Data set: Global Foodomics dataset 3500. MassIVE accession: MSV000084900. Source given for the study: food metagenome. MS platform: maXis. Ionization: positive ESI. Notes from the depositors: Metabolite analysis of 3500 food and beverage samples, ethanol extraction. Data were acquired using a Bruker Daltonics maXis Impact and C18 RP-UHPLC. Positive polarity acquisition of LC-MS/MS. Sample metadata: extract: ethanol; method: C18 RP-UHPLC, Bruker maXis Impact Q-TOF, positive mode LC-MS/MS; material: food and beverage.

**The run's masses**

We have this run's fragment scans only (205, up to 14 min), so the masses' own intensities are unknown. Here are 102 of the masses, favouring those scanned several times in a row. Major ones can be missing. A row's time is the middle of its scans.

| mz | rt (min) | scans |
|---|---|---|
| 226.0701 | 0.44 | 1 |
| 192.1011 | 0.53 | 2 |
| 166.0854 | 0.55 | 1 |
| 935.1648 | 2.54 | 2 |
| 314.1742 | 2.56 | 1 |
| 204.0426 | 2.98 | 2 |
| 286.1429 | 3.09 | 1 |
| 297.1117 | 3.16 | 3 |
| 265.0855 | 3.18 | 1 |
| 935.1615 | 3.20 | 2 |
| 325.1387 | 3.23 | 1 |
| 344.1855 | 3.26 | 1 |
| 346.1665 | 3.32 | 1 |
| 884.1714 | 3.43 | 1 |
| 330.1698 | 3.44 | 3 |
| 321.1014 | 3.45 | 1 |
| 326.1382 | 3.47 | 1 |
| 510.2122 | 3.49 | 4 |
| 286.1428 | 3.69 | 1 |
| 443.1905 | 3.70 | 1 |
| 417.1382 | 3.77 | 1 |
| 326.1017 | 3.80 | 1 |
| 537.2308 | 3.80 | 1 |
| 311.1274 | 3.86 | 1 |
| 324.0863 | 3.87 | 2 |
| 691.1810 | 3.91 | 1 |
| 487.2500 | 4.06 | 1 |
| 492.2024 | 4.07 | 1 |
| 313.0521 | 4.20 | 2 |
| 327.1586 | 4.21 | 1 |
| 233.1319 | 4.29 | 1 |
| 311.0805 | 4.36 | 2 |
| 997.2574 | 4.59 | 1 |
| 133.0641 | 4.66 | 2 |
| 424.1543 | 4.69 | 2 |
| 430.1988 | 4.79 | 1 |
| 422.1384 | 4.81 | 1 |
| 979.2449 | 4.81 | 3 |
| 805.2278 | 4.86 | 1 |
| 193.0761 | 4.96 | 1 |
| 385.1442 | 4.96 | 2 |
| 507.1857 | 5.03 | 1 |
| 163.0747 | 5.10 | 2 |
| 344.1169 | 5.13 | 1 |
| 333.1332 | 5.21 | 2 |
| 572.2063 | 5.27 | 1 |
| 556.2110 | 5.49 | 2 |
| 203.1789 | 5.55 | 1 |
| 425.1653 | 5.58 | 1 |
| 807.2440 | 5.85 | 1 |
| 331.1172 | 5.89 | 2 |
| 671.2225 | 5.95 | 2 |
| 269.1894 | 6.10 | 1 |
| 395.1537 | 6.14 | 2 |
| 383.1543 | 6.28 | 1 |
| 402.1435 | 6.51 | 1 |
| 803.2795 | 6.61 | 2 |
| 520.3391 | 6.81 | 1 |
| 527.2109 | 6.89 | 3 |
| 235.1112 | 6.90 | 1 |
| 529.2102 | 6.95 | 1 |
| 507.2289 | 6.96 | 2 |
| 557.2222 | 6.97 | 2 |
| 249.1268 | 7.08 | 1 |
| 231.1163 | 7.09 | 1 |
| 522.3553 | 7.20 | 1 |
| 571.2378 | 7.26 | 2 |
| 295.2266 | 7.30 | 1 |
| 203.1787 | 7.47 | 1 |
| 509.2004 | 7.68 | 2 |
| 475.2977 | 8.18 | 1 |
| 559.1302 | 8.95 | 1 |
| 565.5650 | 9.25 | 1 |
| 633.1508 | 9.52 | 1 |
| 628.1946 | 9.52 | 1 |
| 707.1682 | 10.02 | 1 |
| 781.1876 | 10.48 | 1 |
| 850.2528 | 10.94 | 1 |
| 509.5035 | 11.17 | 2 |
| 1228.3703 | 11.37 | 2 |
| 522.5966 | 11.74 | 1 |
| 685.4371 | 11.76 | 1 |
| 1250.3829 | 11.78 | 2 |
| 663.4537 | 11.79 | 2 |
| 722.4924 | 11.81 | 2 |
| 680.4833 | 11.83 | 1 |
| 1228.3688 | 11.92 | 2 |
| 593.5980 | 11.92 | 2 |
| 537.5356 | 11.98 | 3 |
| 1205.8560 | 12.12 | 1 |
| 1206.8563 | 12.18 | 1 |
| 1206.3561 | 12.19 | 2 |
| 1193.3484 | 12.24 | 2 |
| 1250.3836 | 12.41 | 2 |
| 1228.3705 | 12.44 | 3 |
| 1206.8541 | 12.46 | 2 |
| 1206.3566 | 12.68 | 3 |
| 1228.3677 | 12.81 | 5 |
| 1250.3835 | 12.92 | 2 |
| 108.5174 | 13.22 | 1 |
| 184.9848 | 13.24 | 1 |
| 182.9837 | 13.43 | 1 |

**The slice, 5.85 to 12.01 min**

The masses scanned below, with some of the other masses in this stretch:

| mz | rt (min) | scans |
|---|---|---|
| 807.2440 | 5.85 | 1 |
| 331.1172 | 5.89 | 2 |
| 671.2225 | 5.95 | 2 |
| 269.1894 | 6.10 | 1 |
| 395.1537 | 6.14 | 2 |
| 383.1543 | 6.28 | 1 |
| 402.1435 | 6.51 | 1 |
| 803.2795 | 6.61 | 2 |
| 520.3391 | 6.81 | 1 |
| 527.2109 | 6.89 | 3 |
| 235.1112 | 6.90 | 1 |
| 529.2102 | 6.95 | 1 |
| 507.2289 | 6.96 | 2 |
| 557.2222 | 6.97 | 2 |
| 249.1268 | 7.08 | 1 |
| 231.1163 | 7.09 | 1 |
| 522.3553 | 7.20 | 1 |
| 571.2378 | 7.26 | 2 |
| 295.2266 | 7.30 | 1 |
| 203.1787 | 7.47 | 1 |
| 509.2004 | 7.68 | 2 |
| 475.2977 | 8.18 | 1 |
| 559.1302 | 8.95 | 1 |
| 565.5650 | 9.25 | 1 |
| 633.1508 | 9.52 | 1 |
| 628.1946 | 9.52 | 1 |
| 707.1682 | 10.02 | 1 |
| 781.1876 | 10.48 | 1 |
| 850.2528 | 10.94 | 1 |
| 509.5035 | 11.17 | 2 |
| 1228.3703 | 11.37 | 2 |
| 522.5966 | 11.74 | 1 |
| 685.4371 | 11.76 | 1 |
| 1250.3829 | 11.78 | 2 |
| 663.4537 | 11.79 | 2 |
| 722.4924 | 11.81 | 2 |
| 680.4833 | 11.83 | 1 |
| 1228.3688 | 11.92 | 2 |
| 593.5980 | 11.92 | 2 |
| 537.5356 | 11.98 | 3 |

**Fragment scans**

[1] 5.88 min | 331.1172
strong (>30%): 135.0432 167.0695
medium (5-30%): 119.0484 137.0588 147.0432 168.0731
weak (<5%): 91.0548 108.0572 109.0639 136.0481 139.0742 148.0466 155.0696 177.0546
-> [M+H]+ of C18H18O6; best candidate, uncertain: COc1cc(OC)c2c(c1)OC(c1ccc3c(c1)OCO3)C(O)C2. Confidence 0.68.
Ranked candidates for C18H18O6 [M+H]+:
- 0.68 COc1cc(OC)c2c(c1)OC(c1ccc3c(c1)OCO3)C(O)C2
- 0.04 COc1cc(O)c(CC2OC2c2ccc3c(c2)OCO3)c(OC)c1
- 0.28 not listed
Peaks:
- 109.0639 C7H9O+
- 119.0484 C8H7O+
- 135.0432 C8H7O2+ (loss of C10H12O4)
- 137.0588 C8H9O2+ (loss of C10H10O4)
- 147.0432 C9H7O2+ (loss of C9H12O4)
- 167.0695 C9H11O3+ (loss of C9H8O3)
- 177.0546 C10H9O3+ (loss of C8H10O3)

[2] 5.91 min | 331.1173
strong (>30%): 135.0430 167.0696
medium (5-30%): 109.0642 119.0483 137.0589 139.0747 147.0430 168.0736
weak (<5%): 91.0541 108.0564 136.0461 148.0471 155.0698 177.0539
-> [M+H]+ of C18H18O6; best candidate, uncertain: COc1cc(OC)c2c(c1)OC(c1ccc3c(c1)OCO3)C(O)C2. Confidence 0.68.
Ranked candidates for C18H18O6 [M+H]+:
- 0.68 COc1cc(OC)c2c(c1)OC(c1ccc3c(c1)OCO3)C(O)C2
- 0.04 COc1cc(O)c(CC2OC2c2ccc3c(c2)OCO3)c(OC)c1
- 0.28 not listed
Peaks:
- 109.0642 C7H9O+
- 119.0483 C8H7O+
- 135.0430 C8H7O2+ (loss of C10H12O4)
- 137.0589 C8H9O2+ (loss of C10H10O4)
- 139.0747 C8H11O2+ (loss of C10H8O4)
- 147.0430 C9H7O2+ (loss of C9H12O4)
- 155.0698 C8H11O3+ (loss of C10H8O3)
- 167.0696 C9H11O3+ (loss of C9H8O3)

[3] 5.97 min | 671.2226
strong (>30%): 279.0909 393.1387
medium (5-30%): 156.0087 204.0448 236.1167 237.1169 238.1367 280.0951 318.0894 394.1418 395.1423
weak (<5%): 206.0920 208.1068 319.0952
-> Candidate ion formulas, none certain: C24H39N4O18+, score 0.12. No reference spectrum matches.

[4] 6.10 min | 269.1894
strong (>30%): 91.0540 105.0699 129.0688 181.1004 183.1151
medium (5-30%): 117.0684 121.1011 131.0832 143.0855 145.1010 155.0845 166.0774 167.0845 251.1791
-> Composition C19H25O+; not identified further. Confidence 1.00.
Peaks:
- 91.0540 C7H7+ (loss of C12H18O)
- 105.0699 C8H9+ (loss of C11H16O)
- 117.0684 C9H9+ (loss of C10H16O)
- 121.1011 C9H13+ (loss of C10H12O)
- 129.0688 C10H9+ (loss of C9H16O)
- 143.0855 C11H11+ (loss of C8H14O)
- 145.1010 C11H13+ (loss of C8H12O)
- 155.0845 C12H11+ (loss of C7H14O)
- 166.0774 C13H10+•
- 167.0845 C13H11+ (loss of C6H14O)
- 181.1004 C14H13+ (loss of C5H12O)
- 183.1151 C14H15+ (loss of C5H10O)
- 251.1791 C19H23+ (loss of H2O)

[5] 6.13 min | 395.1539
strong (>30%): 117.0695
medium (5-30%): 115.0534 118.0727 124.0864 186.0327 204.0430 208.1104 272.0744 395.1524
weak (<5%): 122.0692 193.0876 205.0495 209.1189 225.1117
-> Fragments with one fitting formula: 117.0695 C9H9+, 115.0534 C9H7+. No confident formula. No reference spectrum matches.

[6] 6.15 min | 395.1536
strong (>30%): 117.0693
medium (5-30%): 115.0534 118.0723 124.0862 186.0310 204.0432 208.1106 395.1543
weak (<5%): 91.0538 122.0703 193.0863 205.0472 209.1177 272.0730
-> Fragments with one fitting formula: 117.0693 C9H9+, 115.0534 C9H7+. No confident formula. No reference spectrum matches.

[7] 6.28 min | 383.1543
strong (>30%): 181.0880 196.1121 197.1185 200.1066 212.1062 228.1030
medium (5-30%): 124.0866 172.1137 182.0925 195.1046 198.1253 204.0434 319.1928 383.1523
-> Best ion formula, uncertain: C20H23N4O2S+. Confidence 0.78. Class: Benzene and substituted derivatives.
Peaks:
- 124.0866 C6H10N3+
- 197.1185 C14H15N+•
- 200.1066 C13H14NO+ (loss of C7H9N3OS)
- 212.1062 C14H14NO+ (loss of C6H9N3OS)
- 319.1928 C20H23N4+ (loss of O2S)
- 383.1523 C20H23N4O2S+ precursor

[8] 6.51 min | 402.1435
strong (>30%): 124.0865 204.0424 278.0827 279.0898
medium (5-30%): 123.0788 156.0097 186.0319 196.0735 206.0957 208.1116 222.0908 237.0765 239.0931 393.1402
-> Candidate ion formulas, none certain: C23H20N3O4+, score 0.21. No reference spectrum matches.

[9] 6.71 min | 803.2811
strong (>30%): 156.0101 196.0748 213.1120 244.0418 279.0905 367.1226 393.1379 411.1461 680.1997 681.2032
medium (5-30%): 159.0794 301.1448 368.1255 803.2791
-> No confident formula. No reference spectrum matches.

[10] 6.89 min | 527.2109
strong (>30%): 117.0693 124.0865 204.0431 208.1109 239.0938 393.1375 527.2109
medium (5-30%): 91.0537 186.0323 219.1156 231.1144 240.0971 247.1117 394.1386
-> Fragments with one fitting formula: 117.0693 C9H9+, 91.0537 C7H7+. No confident formula. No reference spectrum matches.

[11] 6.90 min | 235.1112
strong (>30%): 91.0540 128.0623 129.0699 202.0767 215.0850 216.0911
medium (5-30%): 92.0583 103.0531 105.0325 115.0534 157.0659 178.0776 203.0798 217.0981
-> Composition C17H15O+; not identified further. Confidence 1.00.
Peaks:
- 91.0540 C7H7+ (loss of C10H8O)
- 103.0531 C8H7+ (loss of C9H8O)
- 105.0325 C7H5O+ (loss of C10H10)
- 115.0534 C9H7+ (loss of C8H8O)
- 128.0623 C10H8+•
- 129.0699 C10H9+ (loss of C7H6O)
- 178.0776 C14H10+•
- 202.0767 C16H10+•
- 216.0911 C17H12+•

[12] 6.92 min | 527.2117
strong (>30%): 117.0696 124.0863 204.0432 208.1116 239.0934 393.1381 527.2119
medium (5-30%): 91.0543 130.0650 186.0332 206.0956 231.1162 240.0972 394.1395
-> Fragments with one fitting formula: 130.0650 C9H8N+, 117.0696 C9H9+, 91.0543 C7H7+. No confident formula. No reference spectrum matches.

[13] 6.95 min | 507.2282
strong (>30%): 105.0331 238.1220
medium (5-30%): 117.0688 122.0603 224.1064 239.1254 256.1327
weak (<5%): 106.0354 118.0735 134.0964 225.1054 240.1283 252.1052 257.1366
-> [M+H]+, C32H30N2O4, O=C(NC(COC(=O)C(Cc1ccccc1)NC(=O)c1ccccc1)Cc1ccccc1)c1ccccc1, Asperphenamate [level 2]. Compound class: Organic acids and derivatives > Carboxylic acids and derivatives.
Peaks:
- 105.0331 C7H5O+ benzoyl
- 117.0688 C9H9+
- 122.0603 C7H8NO+
- 134.0964 C9H12N+
- 224.1064 C15H14NO+
- 238.1220 C16H16NO+
- 256.1327 C16H18NO2+

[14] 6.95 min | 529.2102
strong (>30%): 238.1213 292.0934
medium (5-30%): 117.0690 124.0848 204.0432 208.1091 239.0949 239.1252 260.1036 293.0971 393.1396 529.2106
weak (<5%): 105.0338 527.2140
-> Comes out with scan 13, and together they fit one molecule, C32H30N2O4, as [M+H]+ there and [M+Na]+ here. [M+Na]+ of C32H30N2O4: Asperphenamate, O=C(NC(COC(=O)C(Cc1ccccc1)NC(=O)c1ccccc1)Cc1ccccc1)c1ccccc1. Confidence 0.95. Class: Carboxylic acids and derivatives.
Ranked candidates for C32H30N2O4 [M+Na]+:
- 0.95 Asperphenamate, O=C(NC(COC(=O)C(Cc1ccccc1)NC(=O)c1ccccc1)Cc1ccccc1)c1ccccc1
- 0.05 not listed
Peaks:
- 105.0338 C7H5O+ benzoyl
- 117.0690 C9H9+
- 208.1091 C13H15NNa+
- 260.1036 C16H15NNaO+
- 292.0934 C16H15NNaO3+
- 393.1396 C29H17N2+
- 529.2106 C32H30N2NaO4+ precursor

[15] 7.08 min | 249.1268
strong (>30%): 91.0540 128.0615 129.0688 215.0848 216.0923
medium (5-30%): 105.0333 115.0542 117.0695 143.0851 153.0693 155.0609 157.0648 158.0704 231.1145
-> Ion C18H17O+, likely [M+H]+ of C18H16O; structure open. Confidence 0.92.
Ranked candidates for C18H16O [M+H]+:
- 0.08 1,6-diphenylhexa-3,5-dien-2-one, O=C(C=CC=Cc1ccccc1)Cc1ccccc1
- 0.08 2-benzylidene-5-phenylpent-4-enal, O=CC(=Cc1ccccc1)CC=Cc1ccccc1
- 0.04 6-benzylidene-8,9-dihydro-7H-benzo[7]annulen-5-one, O=C1C(=Cc2ccccc2)CCCc2ccccc21
- 0.03 2-methyl-1,5-diphenylpenta-1,4-dien-3-one, CC(=Cc1ccccc1)C(=O)C=Cc1ccccc1
- 0.77 not listed
Peaks:
- 91.0540 C7H7+ (loss of C11H10O)
- 105.0333 C7H5O+ (loss of C11H12)
- 115.0542 C9H7+ (loss of C9H10O)
- 117.0695 C9H9+ (loss of C9H8O)
- 128.0615 C10H8+•
- 129.0688 C10H9+ (loss of C8H8O)
- 143.0851 C11H11+ (loss of C7H6O)
- 153.0693 C12H9+ (loss of C6H8O)
- 157.0648 C11H9O+ (loss of C7H8)
- 215.0848 C17H11+
- 216.0923 C17H12+•
- 231.1145 C18H15+ (loss of H2O)

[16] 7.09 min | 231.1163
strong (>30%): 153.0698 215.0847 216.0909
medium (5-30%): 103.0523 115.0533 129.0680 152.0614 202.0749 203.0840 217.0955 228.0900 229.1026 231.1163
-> Comes out with scan 15, and together they fit one molecule, C18H16O, as [M+H]+ there and [M+H-H2O]+ here. So this ion is probably C18H15+.
Peaks:
- 115.0533 C9H7+ (loss of C9H8)
- 152.0614 C12H8+•
- 153.0698 C12H9+ (loss of C6H6)
- 203.0840 C16H11+ (loss of C2H4)
- 215.0847 C17H11+ (loss of CH4)
- 231.1163 C18H15+ precursor

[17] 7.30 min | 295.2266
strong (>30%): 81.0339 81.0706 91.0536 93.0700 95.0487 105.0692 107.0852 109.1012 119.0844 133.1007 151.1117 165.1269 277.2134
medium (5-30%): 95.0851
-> A weak lead: FA 18:3;O, C18H30O3, [M+H]+. Confidence 0.55.
Peaks:
- 81.0339 C5H5O+
- 81.0706 C6H9+
- 91.0536 C7H7+
- 93.0700 C7H9+
- 95.0487 C6H7O+
- 95.0851 C7H11+
- 105.0692 C8H9+ (loss of C10H22O3)
- 107.0852 C8H11+ (loss of C10H20O3)
- 109.1012 C8H13+ (loss of C10H18O3)
- 119.0844 C9H11+ (loss of C9H20O3)
- 133.1007 C10H13+ (loss of C8H18O3)
- 151.1117 C10H15O+ (loss of C8H16O2)
- 165.1269 C11H17O+ (loss of C7H14O2)
- 277.2134 C18H29O2+ (loss of H2O)

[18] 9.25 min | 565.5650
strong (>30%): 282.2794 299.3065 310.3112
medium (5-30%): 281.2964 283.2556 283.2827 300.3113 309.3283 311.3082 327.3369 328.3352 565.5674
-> Tentatively N-[2-(hexadecanoylamino)ethyl]octadecanamide, CCCCCCCCCCCCCCCCCC(=O)NCCNC(=O)CCCCCCCCCCCCCCC or a related isomer (C36H72N2O2, [M+H]+). Confidence 0.52. Class: Fatty Acyls.
Ranked candidates for C36H72N2O2 [M+H]+:
- 0.43 N-[2-(hexadecanoylamino)ethyl]octadecanamide, CCCCCCCCCCCCCCCCCC(=O)NCCNC(=O)CCCCCCCCCCCCCCC
- 0.57 not listed
Peaks:
- 281.2964 C18H37N2+
- 282.2794 C18H36NO+
- 299.3065 C18H39N2O+
- 310.3112 C20H40NO+
- 327.3369 C20H43N2O+
- 565.5674 C36H73N2O2+ precursor

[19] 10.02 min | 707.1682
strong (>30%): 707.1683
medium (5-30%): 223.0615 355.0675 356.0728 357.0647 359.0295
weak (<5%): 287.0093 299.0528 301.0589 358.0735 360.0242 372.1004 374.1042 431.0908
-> Reads as siloxane background ion. A better scan would help confirm this. Confidence 0.93.

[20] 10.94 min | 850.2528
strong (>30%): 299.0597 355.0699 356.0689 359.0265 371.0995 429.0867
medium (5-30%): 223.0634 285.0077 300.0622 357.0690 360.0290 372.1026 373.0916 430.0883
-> Reads as siloxane background ion. Confidence 0.95.

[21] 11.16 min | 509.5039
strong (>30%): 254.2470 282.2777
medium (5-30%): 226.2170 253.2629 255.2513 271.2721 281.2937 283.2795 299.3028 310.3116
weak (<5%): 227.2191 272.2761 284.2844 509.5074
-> Tentatively N-[2-(tetradecanoylamino)ethyl]hexadecanamide, CCCCCCCCCCCCCCCC(=O)NCCNC(=O)CCCCCCCCCCCCC or a related isomer (C32H64N2O2, [M+H]+). Confidence 0.50. Class: Fatty Acyls.
Peaks:
- 226.2170 C14H28NO+
- 253.2629 C16H33N2+
- 254.2470 C16H32NO+
- 271.2721 C16H35N2O+
- 281.2937 C18H37N2+
- 282.2777 C18H36NO+
- 299.3028 C18H39N2O+
- 310.3116 C20H40NO+ (loss of C12H25NO)
- 509.5074 C32H65N2O2+ precursor

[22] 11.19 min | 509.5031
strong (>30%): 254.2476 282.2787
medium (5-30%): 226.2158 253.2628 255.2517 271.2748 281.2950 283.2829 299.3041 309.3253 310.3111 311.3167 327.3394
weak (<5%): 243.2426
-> Tentatively N-[2-(tetradecanoylamino)ethyl]hexadecanamide, CCCCCCCCCCCCCCCC(=O)NCCNC(=O)CCCCCCCCCCCCC or a related isomer (C32H64N2O2, [M+H]+). Confidence 0.50. Class: Fatty Acyls.
Peaks:
- 226.2158 C14H28NO+
- 243.2426 C14H31N2O+
- 253.2628 C16H33N2+
- 254.2476 C16H32NO+
- 271.2748 C16H35N2O+
- 281.2950 C18H37N2+
- 282.2787 C18H36NO+
- 299.3041 C18H39N2O+
- 309.3253 C20H41N2+
- 310.3111 C20H40NO+ (loss of C12H25NO)

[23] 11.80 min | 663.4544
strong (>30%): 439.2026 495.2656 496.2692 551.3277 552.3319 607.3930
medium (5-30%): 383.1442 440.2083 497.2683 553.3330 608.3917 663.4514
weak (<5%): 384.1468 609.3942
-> [M+H]+, C42H63O4P, CC(C)(C)c1ccc(OP(=O)(Oc2ccc(C(C)(C)C)cc2C(C)(C)C)Oc2ccc(C(C)(C)C)cc2C(C)(C)C)c(C(C)(C)C)c1, Tris(2,4-di-tert-butylphenyl)phosphate [level 2]. (Organic phosphoric acids and derivatives).
Peaks:
- 439.2026 C26H32O4P+
- 495.2656 C30H40O4P+ (loss of C12H24)
- 551.3277 C34H48O4P+ (loss of C8H16)
- 607.3930 C38H56O4P+ (loss of C4H8)
- 663.4514 C42H64O4P+ precursor

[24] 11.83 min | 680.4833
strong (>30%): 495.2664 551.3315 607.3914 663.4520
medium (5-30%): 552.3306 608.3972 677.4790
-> Elutes with scan 23, and together they fit one molecule, C42H63O4P, as [M+H]+ there and [M+NH4]+ here. That would make the ion C42H67NO4P+.
Peaks:
- 495.2664 C30H40O4P+ (loss of C12H27N)
- 552.3306 C34H49O4P+•
- 607.3914 C38H56O4P+ (loss of C4H11N)
- 663.4520 C42H64O4P+ (loss of NH3)

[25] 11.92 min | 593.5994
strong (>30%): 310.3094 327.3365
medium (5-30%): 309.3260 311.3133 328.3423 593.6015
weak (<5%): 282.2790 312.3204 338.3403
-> [M+H]+ of C38H76N2O2; probably CCCCCCCCCCCCCCCCCC(=O)NCCNC(=O)CCCCCCCCCCCCCCCCC or a near isomer. Confidence 0.75. Class: Fatty Acyls.
Peaks:
- 309.3260 C20H41N2+
- 310.3094 C20H40NO+
- 327.3365 C20H43N2O+
- 593.6015 C38H77N2O2+ precursor

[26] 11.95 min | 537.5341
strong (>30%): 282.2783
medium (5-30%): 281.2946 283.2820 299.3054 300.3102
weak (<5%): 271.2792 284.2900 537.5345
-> Tentatively N-[2-(hexadecanoylamino)ethyl]hexadecanamide, CCCCCCCCCCCCCCCC(=O)NCCNC(=O)CCCCCCCCCCCCCCC or a related isomer (C34H68N2O2, [M+H]+). Confidence 0.68. Class: Fatty Acyls.
Peaks:
- 281.2946 C18H37N2+
- 282.2783 C18H36NO+
- 299.3054 C18H39N2O+
- 537.5345 C34H69N2O2+ precursor

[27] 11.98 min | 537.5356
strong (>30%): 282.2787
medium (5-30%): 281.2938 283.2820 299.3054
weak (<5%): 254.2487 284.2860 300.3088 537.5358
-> Tentatively N-[2-(hexadecanoylamino)ethyl]hexadecanamide, CCCCCCCCCCCCCCCC(=O)NCCNC(=O)CCCCCCCCCCCCCCC or a related isomer (C34H68N2O2, [M+H]+). Confidence 0.68. Class: Fatty Acyls.
Peaks:
- 281.2938 C18H37N2+
- 282.2787 C18H36NO+
- 299.3054 C18H39N2O+
- 537.5358 C34H69N2O2+ precursor

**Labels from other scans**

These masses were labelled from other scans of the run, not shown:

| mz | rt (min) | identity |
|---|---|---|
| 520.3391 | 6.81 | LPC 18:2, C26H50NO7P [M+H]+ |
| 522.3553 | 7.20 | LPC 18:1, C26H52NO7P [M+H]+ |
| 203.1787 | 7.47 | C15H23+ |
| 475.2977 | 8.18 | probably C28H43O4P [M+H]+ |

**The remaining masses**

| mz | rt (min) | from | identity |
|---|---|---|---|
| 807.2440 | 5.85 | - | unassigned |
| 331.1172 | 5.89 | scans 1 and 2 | tentatively COc1cc(OC)c2c(c1)OC(c1ccc3c(c1)OCO3)C(O)C2, C18H18O6 [M+H]+ |
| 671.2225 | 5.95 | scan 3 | unassigned |
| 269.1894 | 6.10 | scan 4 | C19H25O+ |
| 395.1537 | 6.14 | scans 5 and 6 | unassigned |
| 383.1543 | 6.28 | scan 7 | tentatively C20H23N4O2S+ |
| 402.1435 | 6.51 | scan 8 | unassigned |
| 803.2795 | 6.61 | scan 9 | unassigned |
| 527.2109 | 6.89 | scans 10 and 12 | unassigned |
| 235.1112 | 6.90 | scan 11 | C17H15O+ |
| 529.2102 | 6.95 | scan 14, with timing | probably [M+Na]+ of the molecule that gives 507.2289 (putatively Asperphenamate) |
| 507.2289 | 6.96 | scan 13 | putatively Asperphenamate, C32H30N2O4 [M+H]+ |
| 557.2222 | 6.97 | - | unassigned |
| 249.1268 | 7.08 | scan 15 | probably C18H16O [M+H]+ |
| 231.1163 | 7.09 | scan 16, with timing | probably [M+H-H2O]+ of the molecule that gives 249.1268 (C18H16O) |
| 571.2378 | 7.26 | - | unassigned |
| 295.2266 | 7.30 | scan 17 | tentatively FA 18:3;O, C18H30O3 [M+H]+ |
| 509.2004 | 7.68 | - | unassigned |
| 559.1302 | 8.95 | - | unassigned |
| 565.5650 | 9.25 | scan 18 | tentatively N-[2-(hexadecanoylamino)ethyl]octadecanamide or an isomer, C36H72N2O2 [M+H]+, usually a lab contaminant |
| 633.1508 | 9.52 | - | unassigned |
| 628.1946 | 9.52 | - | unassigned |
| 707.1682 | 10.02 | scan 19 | probably a siloxane background ion |
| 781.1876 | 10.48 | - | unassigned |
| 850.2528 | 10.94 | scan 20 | probably a siloxane background ion |
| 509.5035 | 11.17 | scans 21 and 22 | tentatively N-[2-(tetradecanoylamino)ethyl]hexadecanamide or an isomer, C32H64N2O2 [M+H]+, usually a lab contaminant |
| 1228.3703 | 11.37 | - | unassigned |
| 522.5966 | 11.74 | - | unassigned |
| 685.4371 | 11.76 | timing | probably [M+Na]+ of the molecule that gives 663.4537 (putatively Tris(2,4-di-tert-butylphenyl)phosphate), usually a lab contaminant |
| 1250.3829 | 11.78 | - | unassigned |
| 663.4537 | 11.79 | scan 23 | putatively Tris(2,4-di-tert-butylphenyl)phosphate, C42H63O4P [M+H]+, usually a lab contaminant |
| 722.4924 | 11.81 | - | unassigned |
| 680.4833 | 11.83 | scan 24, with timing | probably [M+NH4]+ of the molecule that gives 663.4537 (putatively Tris(2,4-di-tert-butylphenyl)phosphate), usually a lab contaminant |
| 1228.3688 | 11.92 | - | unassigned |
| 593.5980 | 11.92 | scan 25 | likely CCCCCCCCCCCCCCCCCC(=O)NCCNC(=O)CCCCCCCCCCCCCCCCC or an isomer, C38H76N2O2 [M+H]+, usually a lab contaminant |
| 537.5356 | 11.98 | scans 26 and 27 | tentatively N-[2-(hexadecanoylamino)ethyl]hexadecanamide or an isomer, C34H68N2O2 [M+H]+, usually a lab contaminant |

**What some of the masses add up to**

- At 6.96 min, 2 masses probably come from one molecule, putatively Asperphenamate (C32H30N2O4): 507.2289 [M+H]+ and 529.2102 [M+Na]+.
- At 7.08 min, 2 masses probably come from one molecule, C18H16O: 249.1268 [M+H]+ and 231.1163 [M+H-H2O]+.
- At 11.79 min, 3 masses probably come from one molecule, putatively Tris(2,4-di-tert-butylphenyl)phosphate (C42H63O4P), usually a lab contaminant: 663.4537 [M+H]+, 685.4371 [M+Na]+ and 680.4833 [M+NH4]+.